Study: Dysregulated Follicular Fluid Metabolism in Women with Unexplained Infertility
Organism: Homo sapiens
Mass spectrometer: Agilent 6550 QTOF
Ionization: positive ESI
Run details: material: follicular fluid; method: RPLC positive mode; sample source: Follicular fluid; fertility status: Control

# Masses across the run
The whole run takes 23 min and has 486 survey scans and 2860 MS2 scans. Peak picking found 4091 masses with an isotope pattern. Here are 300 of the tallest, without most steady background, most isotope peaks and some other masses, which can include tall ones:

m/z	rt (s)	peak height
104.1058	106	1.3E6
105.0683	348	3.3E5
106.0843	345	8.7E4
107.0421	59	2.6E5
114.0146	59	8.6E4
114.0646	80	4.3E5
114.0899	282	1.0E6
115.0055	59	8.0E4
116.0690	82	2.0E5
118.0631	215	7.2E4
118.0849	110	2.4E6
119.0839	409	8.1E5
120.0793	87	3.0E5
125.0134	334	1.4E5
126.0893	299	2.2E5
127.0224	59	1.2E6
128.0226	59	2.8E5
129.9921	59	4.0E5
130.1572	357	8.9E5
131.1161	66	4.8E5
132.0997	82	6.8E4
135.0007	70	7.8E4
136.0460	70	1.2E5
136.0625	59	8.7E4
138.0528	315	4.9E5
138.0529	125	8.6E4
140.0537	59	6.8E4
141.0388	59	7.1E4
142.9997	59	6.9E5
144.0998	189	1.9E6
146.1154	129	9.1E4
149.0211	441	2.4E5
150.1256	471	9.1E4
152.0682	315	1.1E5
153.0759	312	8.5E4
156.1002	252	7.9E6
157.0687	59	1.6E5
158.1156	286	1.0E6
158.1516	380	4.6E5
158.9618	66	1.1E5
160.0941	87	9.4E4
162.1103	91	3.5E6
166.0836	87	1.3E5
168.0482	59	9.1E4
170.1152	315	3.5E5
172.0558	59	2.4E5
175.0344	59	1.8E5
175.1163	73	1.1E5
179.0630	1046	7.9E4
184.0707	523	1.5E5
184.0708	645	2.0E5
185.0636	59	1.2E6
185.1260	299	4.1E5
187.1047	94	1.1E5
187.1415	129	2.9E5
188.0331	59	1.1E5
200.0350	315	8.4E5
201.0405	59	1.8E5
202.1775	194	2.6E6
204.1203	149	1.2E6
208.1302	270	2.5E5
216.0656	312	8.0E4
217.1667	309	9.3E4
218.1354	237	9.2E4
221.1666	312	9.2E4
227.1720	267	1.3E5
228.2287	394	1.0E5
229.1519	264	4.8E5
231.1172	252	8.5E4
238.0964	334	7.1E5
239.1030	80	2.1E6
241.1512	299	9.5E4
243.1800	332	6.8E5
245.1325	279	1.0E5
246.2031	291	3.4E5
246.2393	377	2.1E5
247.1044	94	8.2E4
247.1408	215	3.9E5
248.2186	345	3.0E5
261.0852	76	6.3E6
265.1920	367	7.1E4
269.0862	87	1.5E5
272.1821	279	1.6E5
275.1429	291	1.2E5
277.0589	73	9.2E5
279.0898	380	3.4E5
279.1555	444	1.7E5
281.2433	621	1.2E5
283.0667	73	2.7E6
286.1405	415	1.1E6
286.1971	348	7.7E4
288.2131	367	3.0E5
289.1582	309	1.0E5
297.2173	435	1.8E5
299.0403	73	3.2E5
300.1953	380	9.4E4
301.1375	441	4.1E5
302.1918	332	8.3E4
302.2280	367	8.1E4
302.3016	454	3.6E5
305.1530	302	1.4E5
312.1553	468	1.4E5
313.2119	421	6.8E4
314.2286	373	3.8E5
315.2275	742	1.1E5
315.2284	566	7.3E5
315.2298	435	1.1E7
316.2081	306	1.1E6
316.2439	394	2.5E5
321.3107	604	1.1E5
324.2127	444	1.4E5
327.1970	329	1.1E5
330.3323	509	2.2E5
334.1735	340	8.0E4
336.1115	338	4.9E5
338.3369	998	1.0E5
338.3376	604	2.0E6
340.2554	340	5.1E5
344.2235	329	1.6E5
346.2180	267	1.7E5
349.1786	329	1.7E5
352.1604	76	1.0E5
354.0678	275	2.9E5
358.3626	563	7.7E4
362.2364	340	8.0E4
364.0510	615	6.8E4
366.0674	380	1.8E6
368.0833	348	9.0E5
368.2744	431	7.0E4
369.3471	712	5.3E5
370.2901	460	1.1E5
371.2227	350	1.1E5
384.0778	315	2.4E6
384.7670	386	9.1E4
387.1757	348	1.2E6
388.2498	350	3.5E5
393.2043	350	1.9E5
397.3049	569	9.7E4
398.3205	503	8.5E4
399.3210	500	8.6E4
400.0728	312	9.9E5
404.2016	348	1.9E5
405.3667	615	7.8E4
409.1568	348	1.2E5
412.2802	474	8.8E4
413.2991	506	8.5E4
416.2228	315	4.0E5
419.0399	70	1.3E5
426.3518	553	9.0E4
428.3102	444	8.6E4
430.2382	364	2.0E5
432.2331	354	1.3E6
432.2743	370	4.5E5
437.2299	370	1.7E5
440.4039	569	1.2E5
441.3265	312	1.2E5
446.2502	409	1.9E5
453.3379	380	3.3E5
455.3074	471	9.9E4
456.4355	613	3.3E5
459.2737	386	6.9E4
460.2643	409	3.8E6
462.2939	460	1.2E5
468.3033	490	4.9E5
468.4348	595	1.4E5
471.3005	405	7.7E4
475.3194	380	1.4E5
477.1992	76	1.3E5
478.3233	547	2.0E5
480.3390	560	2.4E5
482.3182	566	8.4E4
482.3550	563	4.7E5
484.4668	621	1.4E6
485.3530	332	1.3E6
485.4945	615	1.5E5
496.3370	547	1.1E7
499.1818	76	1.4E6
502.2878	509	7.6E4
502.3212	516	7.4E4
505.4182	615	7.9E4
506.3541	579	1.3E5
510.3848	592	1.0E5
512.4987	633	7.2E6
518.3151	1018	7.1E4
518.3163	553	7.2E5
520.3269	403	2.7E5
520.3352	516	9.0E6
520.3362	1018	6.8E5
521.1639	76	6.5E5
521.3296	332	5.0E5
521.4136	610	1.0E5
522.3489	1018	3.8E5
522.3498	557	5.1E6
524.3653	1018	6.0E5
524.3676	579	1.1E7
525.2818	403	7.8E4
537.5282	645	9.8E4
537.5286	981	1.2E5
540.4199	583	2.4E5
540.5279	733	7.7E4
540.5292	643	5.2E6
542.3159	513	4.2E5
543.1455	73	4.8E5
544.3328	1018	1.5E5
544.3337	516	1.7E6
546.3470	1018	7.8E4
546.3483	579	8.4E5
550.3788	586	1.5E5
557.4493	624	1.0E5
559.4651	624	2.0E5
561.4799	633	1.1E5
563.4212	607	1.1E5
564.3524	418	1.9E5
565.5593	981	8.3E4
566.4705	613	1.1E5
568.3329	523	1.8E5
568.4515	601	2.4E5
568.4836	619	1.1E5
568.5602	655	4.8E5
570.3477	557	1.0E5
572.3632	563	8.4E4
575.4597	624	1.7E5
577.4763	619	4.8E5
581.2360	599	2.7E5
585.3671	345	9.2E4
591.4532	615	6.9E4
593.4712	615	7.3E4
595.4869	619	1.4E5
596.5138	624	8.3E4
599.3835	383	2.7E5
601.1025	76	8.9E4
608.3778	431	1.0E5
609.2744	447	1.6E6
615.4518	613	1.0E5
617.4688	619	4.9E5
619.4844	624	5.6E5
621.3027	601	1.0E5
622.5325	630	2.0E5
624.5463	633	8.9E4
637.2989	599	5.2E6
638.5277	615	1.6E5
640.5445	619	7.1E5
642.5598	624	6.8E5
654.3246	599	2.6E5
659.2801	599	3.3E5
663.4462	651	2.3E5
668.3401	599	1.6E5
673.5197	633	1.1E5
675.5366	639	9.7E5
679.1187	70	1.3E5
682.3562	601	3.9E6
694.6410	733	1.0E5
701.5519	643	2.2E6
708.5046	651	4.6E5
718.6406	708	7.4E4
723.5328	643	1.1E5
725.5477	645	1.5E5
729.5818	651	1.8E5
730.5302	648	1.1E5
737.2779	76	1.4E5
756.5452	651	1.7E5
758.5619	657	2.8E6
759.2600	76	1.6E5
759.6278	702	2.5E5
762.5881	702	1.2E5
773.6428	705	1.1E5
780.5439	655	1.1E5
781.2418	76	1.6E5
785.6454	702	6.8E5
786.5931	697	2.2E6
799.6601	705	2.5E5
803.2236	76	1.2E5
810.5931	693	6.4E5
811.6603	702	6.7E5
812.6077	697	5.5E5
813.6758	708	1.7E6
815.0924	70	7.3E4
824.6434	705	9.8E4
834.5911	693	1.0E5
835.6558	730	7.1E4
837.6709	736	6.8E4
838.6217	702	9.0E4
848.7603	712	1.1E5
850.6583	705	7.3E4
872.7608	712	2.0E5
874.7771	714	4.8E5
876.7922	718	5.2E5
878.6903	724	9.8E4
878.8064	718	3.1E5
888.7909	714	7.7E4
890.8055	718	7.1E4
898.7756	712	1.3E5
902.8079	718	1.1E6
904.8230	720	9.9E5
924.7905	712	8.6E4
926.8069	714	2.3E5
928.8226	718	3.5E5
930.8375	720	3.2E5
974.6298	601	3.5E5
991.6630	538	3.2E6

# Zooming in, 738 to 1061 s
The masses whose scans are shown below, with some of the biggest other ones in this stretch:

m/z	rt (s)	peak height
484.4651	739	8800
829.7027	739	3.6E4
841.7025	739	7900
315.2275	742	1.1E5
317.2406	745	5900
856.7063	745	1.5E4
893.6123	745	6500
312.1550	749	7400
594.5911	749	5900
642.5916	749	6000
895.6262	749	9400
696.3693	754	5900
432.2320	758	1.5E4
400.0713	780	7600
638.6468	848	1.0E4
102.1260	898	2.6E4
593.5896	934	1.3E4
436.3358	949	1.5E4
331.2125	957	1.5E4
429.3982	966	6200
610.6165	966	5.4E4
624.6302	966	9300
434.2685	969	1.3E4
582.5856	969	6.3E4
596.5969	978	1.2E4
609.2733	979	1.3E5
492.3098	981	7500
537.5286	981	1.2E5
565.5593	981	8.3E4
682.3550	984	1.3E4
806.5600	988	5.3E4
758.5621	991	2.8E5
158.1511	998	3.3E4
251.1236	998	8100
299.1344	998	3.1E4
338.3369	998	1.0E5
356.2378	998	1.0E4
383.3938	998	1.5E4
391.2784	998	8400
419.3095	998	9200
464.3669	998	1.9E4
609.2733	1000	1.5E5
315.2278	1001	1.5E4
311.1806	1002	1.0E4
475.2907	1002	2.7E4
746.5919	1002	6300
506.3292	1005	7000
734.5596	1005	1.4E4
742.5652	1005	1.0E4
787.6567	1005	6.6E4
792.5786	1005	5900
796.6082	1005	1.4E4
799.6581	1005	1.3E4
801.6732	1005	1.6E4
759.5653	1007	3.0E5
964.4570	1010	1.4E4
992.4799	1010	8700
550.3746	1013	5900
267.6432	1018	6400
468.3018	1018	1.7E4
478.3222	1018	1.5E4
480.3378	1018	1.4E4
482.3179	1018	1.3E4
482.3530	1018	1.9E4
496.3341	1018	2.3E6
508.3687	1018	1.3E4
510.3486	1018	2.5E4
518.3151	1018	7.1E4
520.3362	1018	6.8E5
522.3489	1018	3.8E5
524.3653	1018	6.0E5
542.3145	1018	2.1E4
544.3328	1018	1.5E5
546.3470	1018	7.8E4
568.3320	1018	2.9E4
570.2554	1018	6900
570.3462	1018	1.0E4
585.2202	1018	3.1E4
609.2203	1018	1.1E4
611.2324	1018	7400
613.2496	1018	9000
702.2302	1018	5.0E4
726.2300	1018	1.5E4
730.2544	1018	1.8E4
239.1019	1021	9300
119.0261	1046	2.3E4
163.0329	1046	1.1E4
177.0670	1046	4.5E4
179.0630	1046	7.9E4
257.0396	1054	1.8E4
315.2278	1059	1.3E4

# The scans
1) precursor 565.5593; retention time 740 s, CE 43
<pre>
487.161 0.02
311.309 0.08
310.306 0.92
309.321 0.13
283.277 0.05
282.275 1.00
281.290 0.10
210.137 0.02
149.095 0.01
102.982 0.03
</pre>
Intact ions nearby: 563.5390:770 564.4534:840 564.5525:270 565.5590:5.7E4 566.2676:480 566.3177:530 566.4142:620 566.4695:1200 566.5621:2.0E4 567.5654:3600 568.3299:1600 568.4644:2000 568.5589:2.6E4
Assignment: Composition C36H73N2O2+; not identified further. This scan alone may not settle the call. Some main peaks are unassigned, so the spectrum may be mixed.

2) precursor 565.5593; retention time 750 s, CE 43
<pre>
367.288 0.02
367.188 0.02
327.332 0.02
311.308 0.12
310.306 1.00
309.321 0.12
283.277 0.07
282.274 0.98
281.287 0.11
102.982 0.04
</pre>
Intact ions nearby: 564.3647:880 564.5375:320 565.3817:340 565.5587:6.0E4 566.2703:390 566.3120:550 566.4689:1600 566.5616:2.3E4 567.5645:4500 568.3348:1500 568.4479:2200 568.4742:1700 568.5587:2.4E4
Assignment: Composition C36H73N2O2+; not identified further. This scan alone may not settle the call. Some main peaks are unassigned, so the spectrum may be mixed.

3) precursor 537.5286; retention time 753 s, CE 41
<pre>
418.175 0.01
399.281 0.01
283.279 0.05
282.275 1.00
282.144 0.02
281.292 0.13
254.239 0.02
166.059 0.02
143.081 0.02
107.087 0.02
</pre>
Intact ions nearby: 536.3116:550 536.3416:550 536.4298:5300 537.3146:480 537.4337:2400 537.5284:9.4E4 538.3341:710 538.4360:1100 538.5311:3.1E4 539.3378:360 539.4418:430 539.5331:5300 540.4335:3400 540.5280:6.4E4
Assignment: Composition C34H69N2O2+; not identified further. This scan alone may not settle the call. Some main peaks are unassigned, so the spectrum may be mixed.

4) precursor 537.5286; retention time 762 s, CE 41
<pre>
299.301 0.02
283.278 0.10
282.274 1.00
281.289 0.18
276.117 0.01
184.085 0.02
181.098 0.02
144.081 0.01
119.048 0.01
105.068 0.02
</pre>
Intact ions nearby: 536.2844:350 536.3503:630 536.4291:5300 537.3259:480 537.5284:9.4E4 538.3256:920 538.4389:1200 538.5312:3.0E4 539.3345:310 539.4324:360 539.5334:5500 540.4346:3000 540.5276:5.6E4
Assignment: Composition C34H69N2O2+; not identified further. This scan alone may not settle the call. Some main peaks are unassigned, so the spectrum may be mixed.

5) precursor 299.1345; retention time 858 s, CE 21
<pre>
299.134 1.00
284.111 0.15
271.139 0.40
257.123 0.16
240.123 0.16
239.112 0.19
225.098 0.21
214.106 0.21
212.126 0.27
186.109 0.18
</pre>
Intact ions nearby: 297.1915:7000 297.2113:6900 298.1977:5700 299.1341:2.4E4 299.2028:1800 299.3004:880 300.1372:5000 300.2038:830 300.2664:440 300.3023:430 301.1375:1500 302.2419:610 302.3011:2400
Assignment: Best ion formula, uncertain: C15H20N2NaO3+.
Annotated peaks: 212.126 C11H18NO3+ (C4H2NNa lost); 214.106 C11H15N2NaO+•; 225.098 C12H14N2NaO+ (C3H6O2 lost); 239.112 C13H16N2NaO+ (C2H4O2 lost); 240.123 C15H16N2O+•; 257.123 C13H18N2NaO2+ (C2H2O lost); 271.139 C14H20N2NaO2+ (CO lost); 284.111 C14H17N2NaO3+•; 299.134 C15H20N2NaO3+ precursor

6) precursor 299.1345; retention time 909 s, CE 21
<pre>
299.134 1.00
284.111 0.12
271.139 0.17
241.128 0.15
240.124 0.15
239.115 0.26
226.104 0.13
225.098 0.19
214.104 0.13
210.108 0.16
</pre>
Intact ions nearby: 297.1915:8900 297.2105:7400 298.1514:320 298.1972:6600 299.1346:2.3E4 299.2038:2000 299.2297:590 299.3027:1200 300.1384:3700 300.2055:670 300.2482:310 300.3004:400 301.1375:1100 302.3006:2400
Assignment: Losses from the precursor: CO to 271.139, C2H4O2 to 239.115. No confident formula. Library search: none.

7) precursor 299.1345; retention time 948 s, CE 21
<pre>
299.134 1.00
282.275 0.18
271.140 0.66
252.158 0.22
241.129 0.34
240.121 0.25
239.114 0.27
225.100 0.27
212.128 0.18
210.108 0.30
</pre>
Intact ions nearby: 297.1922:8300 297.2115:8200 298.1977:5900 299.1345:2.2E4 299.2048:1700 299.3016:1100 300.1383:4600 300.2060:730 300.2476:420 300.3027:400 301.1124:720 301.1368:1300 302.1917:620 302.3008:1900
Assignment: Best ion formula, uncertain: C15H20N2NaO3+.
Annotated peaks: 210.108 C9H17NNaO3+ (C6H3N lost); 212.128 C12H17N2Na+•; 225.100 C14H13N2O+; 239.114 C13H16N2NaO+ (C2H4O2 lost); 240.121 C13H17N2NaO+•; 241.129 C13H18N2NaO+ (C2H2O2 lost); 271.140 C14H20N2NaO2+ (CO lost); 299.134 C15H20N2NaO3+ precursor

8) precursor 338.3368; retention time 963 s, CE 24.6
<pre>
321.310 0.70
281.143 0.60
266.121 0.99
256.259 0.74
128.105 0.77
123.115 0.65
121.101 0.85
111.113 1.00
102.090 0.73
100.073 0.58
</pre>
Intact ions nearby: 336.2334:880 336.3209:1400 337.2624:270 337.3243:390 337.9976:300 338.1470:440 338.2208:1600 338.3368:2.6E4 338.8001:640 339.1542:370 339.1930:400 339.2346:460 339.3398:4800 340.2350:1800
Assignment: Losses from the precursor: NH3 to 321.310. By mass alone: 121.101 C9H13+. No confident formula. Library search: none.

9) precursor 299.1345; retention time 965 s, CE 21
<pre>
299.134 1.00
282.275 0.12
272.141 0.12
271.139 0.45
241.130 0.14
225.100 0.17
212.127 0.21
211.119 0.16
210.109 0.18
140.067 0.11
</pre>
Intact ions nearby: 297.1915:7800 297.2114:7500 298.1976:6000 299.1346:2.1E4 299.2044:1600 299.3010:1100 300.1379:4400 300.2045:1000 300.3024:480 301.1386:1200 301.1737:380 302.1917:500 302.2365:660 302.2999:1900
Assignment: Best ion formula, uncertain: C15H20N2NaO3+.
Annotated peaks: 140.067 C5H11NNaO2+ (C10H9NO lost); 210.109 C9H17NNaO3+ (C6H3N lost); 211.119 C12H16N2Na+ (C3H4O3 lost); 212.127 C11H18NO3+ (C4H2NNa lost); 225.100 C14H13N2O+; 241.130 C13H18N2NaO+ (C2H2O2 lost); 271.139 C14H20N2NaO2+ (CO lost); 299.134 C15H20N2NaO3+ precursor

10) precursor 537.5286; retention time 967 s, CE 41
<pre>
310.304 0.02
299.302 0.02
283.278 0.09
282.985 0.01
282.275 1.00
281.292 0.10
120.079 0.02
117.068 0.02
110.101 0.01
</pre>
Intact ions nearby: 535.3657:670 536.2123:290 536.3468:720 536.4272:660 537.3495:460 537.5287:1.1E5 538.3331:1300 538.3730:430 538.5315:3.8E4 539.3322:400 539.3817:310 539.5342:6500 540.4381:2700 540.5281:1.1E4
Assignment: [M+H]+ of C34H68N2O2; a weak lead is N-[2-(hexadecanoylamino)ethyl]hexadecanamide, CCCCCCCCCCCCCCCC(=O)NCCNC(=O)CCCCCCCCCCCCCCC or something close to it. Likely class: Fatty Acyls.
Annotated peaks: 281.292 C18H37N2+; 282.275 C18H36NO+

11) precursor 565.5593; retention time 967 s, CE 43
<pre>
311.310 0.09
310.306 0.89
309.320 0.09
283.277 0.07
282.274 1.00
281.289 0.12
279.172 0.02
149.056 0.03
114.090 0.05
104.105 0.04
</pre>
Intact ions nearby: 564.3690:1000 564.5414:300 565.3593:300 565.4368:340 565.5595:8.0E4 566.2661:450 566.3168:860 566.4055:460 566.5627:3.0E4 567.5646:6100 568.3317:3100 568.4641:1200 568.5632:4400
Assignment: Best ion formula, uncertain: C36H73N2O2+. The call may need more than this one scan. Some main peaks are unassigned, so the spectrum may be mixed.

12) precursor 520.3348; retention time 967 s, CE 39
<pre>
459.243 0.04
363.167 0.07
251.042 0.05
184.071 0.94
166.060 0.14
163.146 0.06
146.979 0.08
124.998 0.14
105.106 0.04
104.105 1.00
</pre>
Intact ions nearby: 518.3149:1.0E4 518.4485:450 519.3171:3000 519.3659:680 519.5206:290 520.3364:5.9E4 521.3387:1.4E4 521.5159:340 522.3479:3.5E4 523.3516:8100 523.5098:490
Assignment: C26H51NO7P+; most likely C26H50NO7P as [M+H]+. No structure assigned. Likely class: Glycerophospholipids.
Annotated peaks: 104.105 C5H14NO+; 124.998 C2H6O4P+; 163.146 C12H19+; 184.071 C5H15NO4P+

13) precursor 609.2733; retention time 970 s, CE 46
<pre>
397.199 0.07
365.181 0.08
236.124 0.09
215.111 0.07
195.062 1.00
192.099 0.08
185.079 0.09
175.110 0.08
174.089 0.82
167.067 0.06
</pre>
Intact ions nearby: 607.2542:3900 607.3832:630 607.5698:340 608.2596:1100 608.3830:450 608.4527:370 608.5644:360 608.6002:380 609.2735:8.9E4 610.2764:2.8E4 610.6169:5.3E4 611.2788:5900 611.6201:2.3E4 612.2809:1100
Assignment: Composition C33H41N2O9+; not identified further.

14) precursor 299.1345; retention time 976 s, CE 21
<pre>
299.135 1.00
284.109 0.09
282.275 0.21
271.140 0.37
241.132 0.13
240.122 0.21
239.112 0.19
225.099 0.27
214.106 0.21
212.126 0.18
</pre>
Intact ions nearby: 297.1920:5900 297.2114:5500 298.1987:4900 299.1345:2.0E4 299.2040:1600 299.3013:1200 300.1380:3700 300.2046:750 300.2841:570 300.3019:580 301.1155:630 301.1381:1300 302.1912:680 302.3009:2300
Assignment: Best ion formula, uncertain: C15H20N2NaO3+.
Annotated peaks: 212.126 C11H18NO3+ (C4H2NNa lost); 214.106 C11H15N2NaO+•; 225.099 C12H14N2NaO+ (C3H6O2 lost); 239.112 C13H16N2NaO+ (C2H4O2 lost); 240.122 C13H17N2NaO+•; 241.132 C15H17N2O+; 271.140 C14H20N2NaO2+ (CO lost); 284.109 C14H17N2NaO3+•; 299.135 C15H20N2NaO3+ precursor

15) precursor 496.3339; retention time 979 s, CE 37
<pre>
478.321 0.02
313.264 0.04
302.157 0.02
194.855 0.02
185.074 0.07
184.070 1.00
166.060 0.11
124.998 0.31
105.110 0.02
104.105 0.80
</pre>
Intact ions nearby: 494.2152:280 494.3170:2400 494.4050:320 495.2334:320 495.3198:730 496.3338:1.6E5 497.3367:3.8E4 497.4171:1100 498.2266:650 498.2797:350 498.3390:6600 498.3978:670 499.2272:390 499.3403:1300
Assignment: Composition C24H51NO7P+; not identified further. This scan alone may not settle the call.

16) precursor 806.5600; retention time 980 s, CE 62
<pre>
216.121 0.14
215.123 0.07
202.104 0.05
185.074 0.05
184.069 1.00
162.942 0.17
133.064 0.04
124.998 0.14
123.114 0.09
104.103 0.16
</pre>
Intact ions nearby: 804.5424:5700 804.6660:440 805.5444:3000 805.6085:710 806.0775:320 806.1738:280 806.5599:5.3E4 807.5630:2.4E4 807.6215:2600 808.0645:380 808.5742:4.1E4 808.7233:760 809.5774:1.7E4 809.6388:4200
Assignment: Composition C46H81NO8P+; not identified further. This scan alone may not settle the call.

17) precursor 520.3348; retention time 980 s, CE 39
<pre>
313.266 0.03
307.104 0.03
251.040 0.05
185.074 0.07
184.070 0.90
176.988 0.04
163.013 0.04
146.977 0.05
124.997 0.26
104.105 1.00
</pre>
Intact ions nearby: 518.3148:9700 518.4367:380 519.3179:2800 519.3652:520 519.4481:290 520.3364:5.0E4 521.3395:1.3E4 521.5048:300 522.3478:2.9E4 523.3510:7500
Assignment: C26H51NO7P+; most likely C26H50NO7P as [M+H]+. No structure assigned. Likely class: Glycerophospholipids.
Annotated peaks: 104.105 C5H14NO+; 163.013 C5H8O4P+

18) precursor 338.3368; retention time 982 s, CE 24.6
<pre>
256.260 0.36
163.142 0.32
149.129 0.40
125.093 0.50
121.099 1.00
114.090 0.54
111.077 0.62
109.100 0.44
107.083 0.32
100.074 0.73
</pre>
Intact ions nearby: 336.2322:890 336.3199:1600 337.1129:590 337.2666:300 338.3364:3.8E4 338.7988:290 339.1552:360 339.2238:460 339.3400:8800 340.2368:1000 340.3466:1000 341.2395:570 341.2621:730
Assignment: By mass alone: 109.100 C8H13+. No confident formula. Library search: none.

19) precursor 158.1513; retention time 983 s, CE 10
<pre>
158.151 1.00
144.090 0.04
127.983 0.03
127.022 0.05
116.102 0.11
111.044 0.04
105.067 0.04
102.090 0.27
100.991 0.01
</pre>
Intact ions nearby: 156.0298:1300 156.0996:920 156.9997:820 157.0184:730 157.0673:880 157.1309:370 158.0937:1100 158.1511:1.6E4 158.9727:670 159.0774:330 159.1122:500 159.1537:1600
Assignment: Losses from the precursor: C4H8 to 102.090. No confident formula. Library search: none.

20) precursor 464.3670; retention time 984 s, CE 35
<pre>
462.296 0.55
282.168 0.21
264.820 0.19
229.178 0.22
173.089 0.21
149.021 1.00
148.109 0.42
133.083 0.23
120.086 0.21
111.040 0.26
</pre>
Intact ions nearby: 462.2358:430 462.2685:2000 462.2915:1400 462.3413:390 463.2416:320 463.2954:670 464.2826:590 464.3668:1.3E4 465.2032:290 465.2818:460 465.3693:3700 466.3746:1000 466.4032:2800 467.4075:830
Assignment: Best ion formula, uncertain: C28H50NO4+. This scan alone may not settle the call. Some main peaks are unassigned, so the spectrum may be mixed.

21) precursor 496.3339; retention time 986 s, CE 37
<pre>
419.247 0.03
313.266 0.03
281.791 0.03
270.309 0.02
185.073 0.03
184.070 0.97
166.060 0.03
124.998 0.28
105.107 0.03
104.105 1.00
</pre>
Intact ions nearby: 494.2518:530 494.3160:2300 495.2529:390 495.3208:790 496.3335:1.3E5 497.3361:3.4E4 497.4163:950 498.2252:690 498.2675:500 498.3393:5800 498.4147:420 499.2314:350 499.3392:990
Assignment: Composition C24H51NO7P+; not identified further. This scan alone may not settle the call.

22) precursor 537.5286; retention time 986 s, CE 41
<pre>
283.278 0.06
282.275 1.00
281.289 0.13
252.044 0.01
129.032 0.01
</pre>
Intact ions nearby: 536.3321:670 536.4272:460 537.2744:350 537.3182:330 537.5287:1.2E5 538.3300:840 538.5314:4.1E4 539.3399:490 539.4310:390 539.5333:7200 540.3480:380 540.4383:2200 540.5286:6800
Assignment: Composition C34H69N2O2+; not identified further. This scan alone may not settle the call. Some main peaks are unassigned, so the spectrum may be mixed.

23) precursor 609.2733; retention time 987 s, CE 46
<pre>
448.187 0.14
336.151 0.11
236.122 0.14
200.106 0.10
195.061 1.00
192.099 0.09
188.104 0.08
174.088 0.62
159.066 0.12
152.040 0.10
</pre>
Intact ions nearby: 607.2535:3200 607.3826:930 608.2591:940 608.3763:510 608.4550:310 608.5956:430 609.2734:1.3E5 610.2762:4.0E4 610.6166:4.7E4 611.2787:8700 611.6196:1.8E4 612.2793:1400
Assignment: Composition C33H41N2O9+; not identified further.

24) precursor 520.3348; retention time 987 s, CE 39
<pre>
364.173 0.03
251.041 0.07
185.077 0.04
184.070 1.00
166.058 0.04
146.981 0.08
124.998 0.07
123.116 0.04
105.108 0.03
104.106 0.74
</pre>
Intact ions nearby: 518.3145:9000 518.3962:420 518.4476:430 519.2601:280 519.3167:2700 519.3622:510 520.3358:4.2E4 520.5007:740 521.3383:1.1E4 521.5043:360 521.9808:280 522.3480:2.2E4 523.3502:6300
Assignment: Composition C26H51NO7P+; not identified further. This scan alone may not settle the call.

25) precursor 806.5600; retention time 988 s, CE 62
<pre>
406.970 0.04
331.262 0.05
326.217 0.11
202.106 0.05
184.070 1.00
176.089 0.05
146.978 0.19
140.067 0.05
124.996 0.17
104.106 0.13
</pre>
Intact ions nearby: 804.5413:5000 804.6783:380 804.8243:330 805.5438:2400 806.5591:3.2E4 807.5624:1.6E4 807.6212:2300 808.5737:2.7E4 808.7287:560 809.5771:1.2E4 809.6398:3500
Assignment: Composition C46H81NO8P+; not identified further. This scan alone may not settle the call.

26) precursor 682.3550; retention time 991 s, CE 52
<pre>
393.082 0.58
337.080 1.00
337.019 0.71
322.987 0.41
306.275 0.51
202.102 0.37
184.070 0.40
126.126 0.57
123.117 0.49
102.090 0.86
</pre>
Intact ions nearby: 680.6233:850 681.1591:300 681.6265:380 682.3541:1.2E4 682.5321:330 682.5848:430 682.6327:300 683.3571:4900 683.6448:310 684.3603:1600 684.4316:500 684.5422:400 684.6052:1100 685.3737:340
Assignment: By mass alone: 126.126 C8H16N+. No confident formula. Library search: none.

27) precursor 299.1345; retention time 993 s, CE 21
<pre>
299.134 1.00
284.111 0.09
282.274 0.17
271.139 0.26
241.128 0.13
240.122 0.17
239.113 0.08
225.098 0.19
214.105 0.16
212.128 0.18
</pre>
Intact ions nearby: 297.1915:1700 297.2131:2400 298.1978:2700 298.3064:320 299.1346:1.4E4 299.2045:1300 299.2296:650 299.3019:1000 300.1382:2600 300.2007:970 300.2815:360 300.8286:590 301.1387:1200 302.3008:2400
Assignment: Best ion formula, uncertain: C15H20N2NaO3+.
Annotated peaks: 212.128 C12H17N2Na+•; 214.105 C11H15N2NaO+•; 225.098 C12H14N2NaO+ (C3H6O2 lost); 239.113 C13H16N2NaO+ (C2H4O2 lost); 241.128 C13H18N2NaO+ (C2H2O2 lost); 271.139 C14H20N2NaO2+ (CO lost); 284.111 C14H17N2NaO3+•; 299.134 C15H20N2NaO3+ precursor

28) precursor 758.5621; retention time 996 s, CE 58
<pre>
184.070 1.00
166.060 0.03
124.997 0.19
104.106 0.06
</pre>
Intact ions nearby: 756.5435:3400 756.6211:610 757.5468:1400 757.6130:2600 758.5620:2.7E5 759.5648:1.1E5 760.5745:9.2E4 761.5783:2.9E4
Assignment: Composition C42H81NO8P+; not identified further. This scan alone may not settle the call.

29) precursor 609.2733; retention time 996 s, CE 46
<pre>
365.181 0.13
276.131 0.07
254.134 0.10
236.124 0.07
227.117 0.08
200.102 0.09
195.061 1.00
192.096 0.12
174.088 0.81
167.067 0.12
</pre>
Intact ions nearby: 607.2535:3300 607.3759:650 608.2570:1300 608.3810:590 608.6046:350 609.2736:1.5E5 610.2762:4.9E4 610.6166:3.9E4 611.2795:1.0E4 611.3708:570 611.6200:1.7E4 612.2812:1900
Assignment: Composition C33H41N2O9+; not identified further.

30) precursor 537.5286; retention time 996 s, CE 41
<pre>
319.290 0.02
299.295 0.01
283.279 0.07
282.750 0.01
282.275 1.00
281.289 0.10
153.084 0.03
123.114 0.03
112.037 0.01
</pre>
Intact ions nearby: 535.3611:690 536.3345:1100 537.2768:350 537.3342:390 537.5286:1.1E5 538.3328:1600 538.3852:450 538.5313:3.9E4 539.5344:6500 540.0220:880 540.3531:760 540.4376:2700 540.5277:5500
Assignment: Composition C34H69N2O2+; not identified further. This scan alone may not settle the call. Some main peaks are unassigned, so the spectrum may be mixed.

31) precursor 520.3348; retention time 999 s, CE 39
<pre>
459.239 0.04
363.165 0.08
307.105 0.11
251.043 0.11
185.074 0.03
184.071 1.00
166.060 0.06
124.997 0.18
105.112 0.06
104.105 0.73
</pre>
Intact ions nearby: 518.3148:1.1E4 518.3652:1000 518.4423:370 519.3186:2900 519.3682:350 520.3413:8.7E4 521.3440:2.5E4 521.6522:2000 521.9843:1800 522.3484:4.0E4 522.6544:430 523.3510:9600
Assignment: Best ion formula, uncertain: C26H51NO7P+. This scan alone may not settle the call.
Annotated peaks: 104.105 C5H14NO+

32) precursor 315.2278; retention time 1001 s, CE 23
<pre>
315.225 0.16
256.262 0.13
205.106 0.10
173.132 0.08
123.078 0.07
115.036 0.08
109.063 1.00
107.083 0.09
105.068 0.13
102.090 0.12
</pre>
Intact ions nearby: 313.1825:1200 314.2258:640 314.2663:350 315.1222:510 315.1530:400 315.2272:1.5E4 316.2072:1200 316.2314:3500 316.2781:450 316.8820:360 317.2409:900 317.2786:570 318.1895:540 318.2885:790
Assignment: Best ion formula, uncertain: C21H31O2+. The call may need more than this one scan. Some main peaks are unassigned, so the spectrum may be mixed.

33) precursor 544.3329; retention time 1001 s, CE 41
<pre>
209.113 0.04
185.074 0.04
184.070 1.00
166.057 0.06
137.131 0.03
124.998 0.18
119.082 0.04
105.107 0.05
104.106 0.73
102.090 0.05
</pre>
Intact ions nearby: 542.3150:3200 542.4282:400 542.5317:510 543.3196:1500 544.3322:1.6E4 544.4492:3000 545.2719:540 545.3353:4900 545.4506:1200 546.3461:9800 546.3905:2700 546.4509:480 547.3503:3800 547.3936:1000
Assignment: Probably LPC 20:4, C28H50NO7P, as [M+H]+.
Annotated peaks: 102.090 C5H12NO+; 104.106 C5H14NO+; 124.998 C2H6O4P+

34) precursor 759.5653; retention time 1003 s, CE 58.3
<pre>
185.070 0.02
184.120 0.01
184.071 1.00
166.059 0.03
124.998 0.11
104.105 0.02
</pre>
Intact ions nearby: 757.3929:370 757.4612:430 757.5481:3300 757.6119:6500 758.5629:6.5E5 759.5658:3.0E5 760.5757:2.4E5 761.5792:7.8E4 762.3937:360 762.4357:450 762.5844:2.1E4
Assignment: Probably PC 34:2, C42H80NO8P, as [M+H]+. What was isolated is the M+1 isotope of that ion.

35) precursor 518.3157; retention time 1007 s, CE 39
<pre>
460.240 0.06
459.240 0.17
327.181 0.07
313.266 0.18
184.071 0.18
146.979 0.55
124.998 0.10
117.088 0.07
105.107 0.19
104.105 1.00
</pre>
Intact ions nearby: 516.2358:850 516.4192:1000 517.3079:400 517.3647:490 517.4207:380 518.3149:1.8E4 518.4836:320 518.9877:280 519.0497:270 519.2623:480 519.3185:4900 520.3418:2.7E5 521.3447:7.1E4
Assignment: Probably LPC 16:0, C24H50NO7P, as [M+Na]+. This scan alone may not settle the call.
Annotated peaks: 104.105 C5H14NO+; 460.240 C20H40NNaO7P+ (C4H10 lost)

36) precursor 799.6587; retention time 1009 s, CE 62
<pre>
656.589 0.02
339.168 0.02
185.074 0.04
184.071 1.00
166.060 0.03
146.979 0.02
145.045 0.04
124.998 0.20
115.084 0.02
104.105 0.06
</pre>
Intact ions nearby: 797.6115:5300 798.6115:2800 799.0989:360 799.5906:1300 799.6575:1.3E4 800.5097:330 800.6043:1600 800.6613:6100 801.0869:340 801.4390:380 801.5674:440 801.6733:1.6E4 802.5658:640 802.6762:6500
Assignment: Composition C46H92N2O6P+; not identified further.

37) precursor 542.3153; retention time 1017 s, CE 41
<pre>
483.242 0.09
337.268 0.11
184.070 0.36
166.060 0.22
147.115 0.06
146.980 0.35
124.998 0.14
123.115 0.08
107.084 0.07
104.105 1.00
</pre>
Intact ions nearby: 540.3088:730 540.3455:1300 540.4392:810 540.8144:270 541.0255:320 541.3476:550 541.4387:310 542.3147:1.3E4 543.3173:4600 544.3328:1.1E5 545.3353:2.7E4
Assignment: This mass peaks at the same time as that of scan 12, and together they fit one molecule, C26H50NO7P, as [M+H]+ there and [M+Na]+ here. That would make the ion C26H50NNaO7P+.

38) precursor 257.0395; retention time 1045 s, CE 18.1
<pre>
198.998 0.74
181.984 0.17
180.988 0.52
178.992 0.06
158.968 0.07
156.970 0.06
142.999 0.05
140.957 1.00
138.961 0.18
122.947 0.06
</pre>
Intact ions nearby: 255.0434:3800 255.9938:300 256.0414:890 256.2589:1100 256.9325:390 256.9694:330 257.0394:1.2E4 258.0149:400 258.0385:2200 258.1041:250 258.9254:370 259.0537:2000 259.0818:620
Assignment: Tentative formulas, best first: C10H13N2O2S2+, score 0.50; C7H14O8P+, score 0.35. If C10H13N2O2S2+: peaks explained: 198.998 C7H7N2OS2+, 180.988 C7H5N2S2+, 140.957 C4HN2S2+. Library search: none.

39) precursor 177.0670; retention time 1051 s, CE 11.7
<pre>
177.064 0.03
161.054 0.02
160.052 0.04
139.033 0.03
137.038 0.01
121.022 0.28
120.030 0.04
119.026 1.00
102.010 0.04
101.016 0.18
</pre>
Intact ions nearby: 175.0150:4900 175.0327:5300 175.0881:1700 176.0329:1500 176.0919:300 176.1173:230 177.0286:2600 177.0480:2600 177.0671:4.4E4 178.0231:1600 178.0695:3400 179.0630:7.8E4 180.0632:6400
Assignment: Tentative formulas, best first: C6H13N2O2S+, score 0.15. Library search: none.

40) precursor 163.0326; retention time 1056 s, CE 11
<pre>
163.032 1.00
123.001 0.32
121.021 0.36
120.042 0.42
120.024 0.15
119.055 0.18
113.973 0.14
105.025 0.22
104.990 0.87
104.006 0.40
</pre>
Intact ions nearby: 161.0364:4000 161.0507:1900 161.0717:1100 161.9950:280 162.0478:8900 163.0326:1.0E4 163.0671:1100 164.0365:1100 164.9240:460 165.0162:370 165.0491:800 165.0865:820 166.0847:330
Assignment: Losses from the precursor: C2H2O to 121.021. No confident formula. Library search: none.

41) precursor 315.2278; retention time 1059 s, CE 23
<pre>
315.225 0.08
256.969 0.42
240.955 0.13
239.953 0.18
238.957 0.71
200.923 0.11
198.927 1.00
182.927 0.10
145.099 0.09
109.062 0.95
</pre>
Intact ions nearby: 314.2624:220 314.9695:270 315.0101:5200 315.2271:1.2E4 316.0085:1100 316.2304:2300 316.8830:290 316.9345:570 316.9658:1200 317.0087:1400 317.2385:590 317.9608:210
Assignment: By mass alone: 145.099 C11H13+. No confident formula. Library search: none.

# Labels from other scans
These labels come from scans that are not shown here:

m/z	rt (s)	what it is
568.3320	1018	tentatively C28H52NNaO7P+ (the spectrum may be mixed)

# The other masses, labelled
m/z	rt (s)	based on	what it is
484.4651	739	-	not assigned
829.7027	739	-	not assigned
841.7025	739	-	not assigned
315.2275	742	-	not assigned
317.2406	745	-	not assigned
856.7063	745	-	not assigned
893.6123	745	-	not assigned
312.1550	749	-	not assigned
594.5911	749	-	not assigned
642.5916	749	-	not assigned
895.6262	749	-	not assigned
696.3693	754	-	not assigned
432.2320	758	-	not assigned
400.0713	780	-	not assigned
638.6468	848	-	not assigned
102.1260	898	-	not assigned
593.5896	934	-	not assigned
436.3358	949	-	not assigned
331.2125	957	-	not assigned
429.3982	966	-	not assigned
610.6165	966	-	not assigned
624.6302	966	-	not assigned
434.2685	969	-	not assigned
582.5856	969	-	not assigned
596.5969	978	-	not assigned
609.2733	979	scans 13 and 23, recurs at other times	probably C33H41N2O9+ (perhaps background, or a peak's tail)
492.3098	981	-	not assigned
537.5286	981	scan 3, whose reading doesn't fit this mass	not assigned
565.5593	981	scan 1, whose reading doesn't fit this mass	not assigned
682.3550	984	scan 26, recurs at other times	not assigned (perhaps background, or a peak's tail)
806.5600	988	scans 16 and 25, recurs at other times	probably C46H81NO8P+ (perhaps background, or a peak's tail)
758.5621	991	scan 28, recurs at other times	probably C42H81NO8P+ (perhaps background, or a peak's tail)
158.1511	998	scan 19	not assigned
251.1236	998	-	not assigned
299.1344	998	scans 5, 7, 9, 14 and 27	tentatively C15H20N2NaO3+
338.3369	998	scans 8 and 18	not assigned
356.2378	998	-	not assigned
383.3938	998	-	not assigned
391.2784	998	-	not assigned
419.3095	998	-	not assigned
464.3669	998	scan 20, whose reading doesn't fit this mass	not assigned
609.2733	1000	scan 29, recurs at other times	probably C33H41N2O9+ (perhaps background, or a peak's tail)
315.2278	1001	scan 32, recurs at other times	tentatively C21H31O2+ (the spectrum may be mixed) (perhaps background, or a peak's tail)
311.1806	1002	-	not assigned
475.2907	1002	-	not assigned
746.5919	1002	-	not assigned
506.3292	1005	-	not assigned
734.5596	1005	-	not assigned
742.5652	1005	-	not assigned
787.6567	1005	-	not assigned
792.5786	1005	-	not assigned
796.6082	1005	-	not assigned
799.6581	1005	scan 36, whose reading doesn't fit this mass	not assigned
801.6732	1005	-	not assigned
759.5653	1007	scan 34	perhaps an isotope peak of C42H81NO8P+
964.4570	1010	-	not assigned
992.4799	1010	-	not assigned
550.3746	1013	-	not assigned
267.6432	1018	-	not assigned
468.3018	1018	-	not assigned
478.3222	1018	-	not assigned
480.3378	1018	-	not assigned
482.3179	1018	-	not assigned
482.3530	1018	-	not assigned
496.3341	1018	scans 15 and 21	probably C24H51NO7P+
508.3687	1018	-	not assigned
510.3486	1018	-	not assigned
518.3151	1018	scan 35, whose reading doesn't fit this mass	not assigned
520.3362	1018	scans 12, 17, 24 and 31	probably C26H50NO7P [M+H]+
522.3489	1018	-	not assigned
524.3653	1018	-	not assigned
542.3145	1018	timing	probably [M+Na]+ of the molecule that gives 520.3362 (C26H50NO7P)
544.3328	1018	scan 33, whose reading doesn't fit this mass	not assigned
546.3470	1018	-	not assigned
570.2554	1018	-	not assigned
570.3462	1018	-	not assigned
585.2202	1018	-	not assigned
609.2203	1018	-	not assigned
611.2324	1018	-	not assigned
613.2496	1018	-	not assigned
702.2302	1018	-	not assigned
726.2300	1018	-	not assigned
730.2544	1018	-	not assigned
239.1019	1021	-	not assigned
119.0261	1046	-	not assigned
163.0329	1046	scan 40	not assigned
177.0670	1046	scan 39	not assigned
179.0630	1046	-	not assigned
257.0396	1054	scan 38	not assigned
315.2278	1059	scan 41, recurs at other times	not assigned (perhaps background, or a peak's tail)

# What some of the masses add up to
- At 1018 s, 2 masses probably come from one molecule, C26H50NO7P: 520.3362 [M+H]+ and 542.3145 [M+Na]+.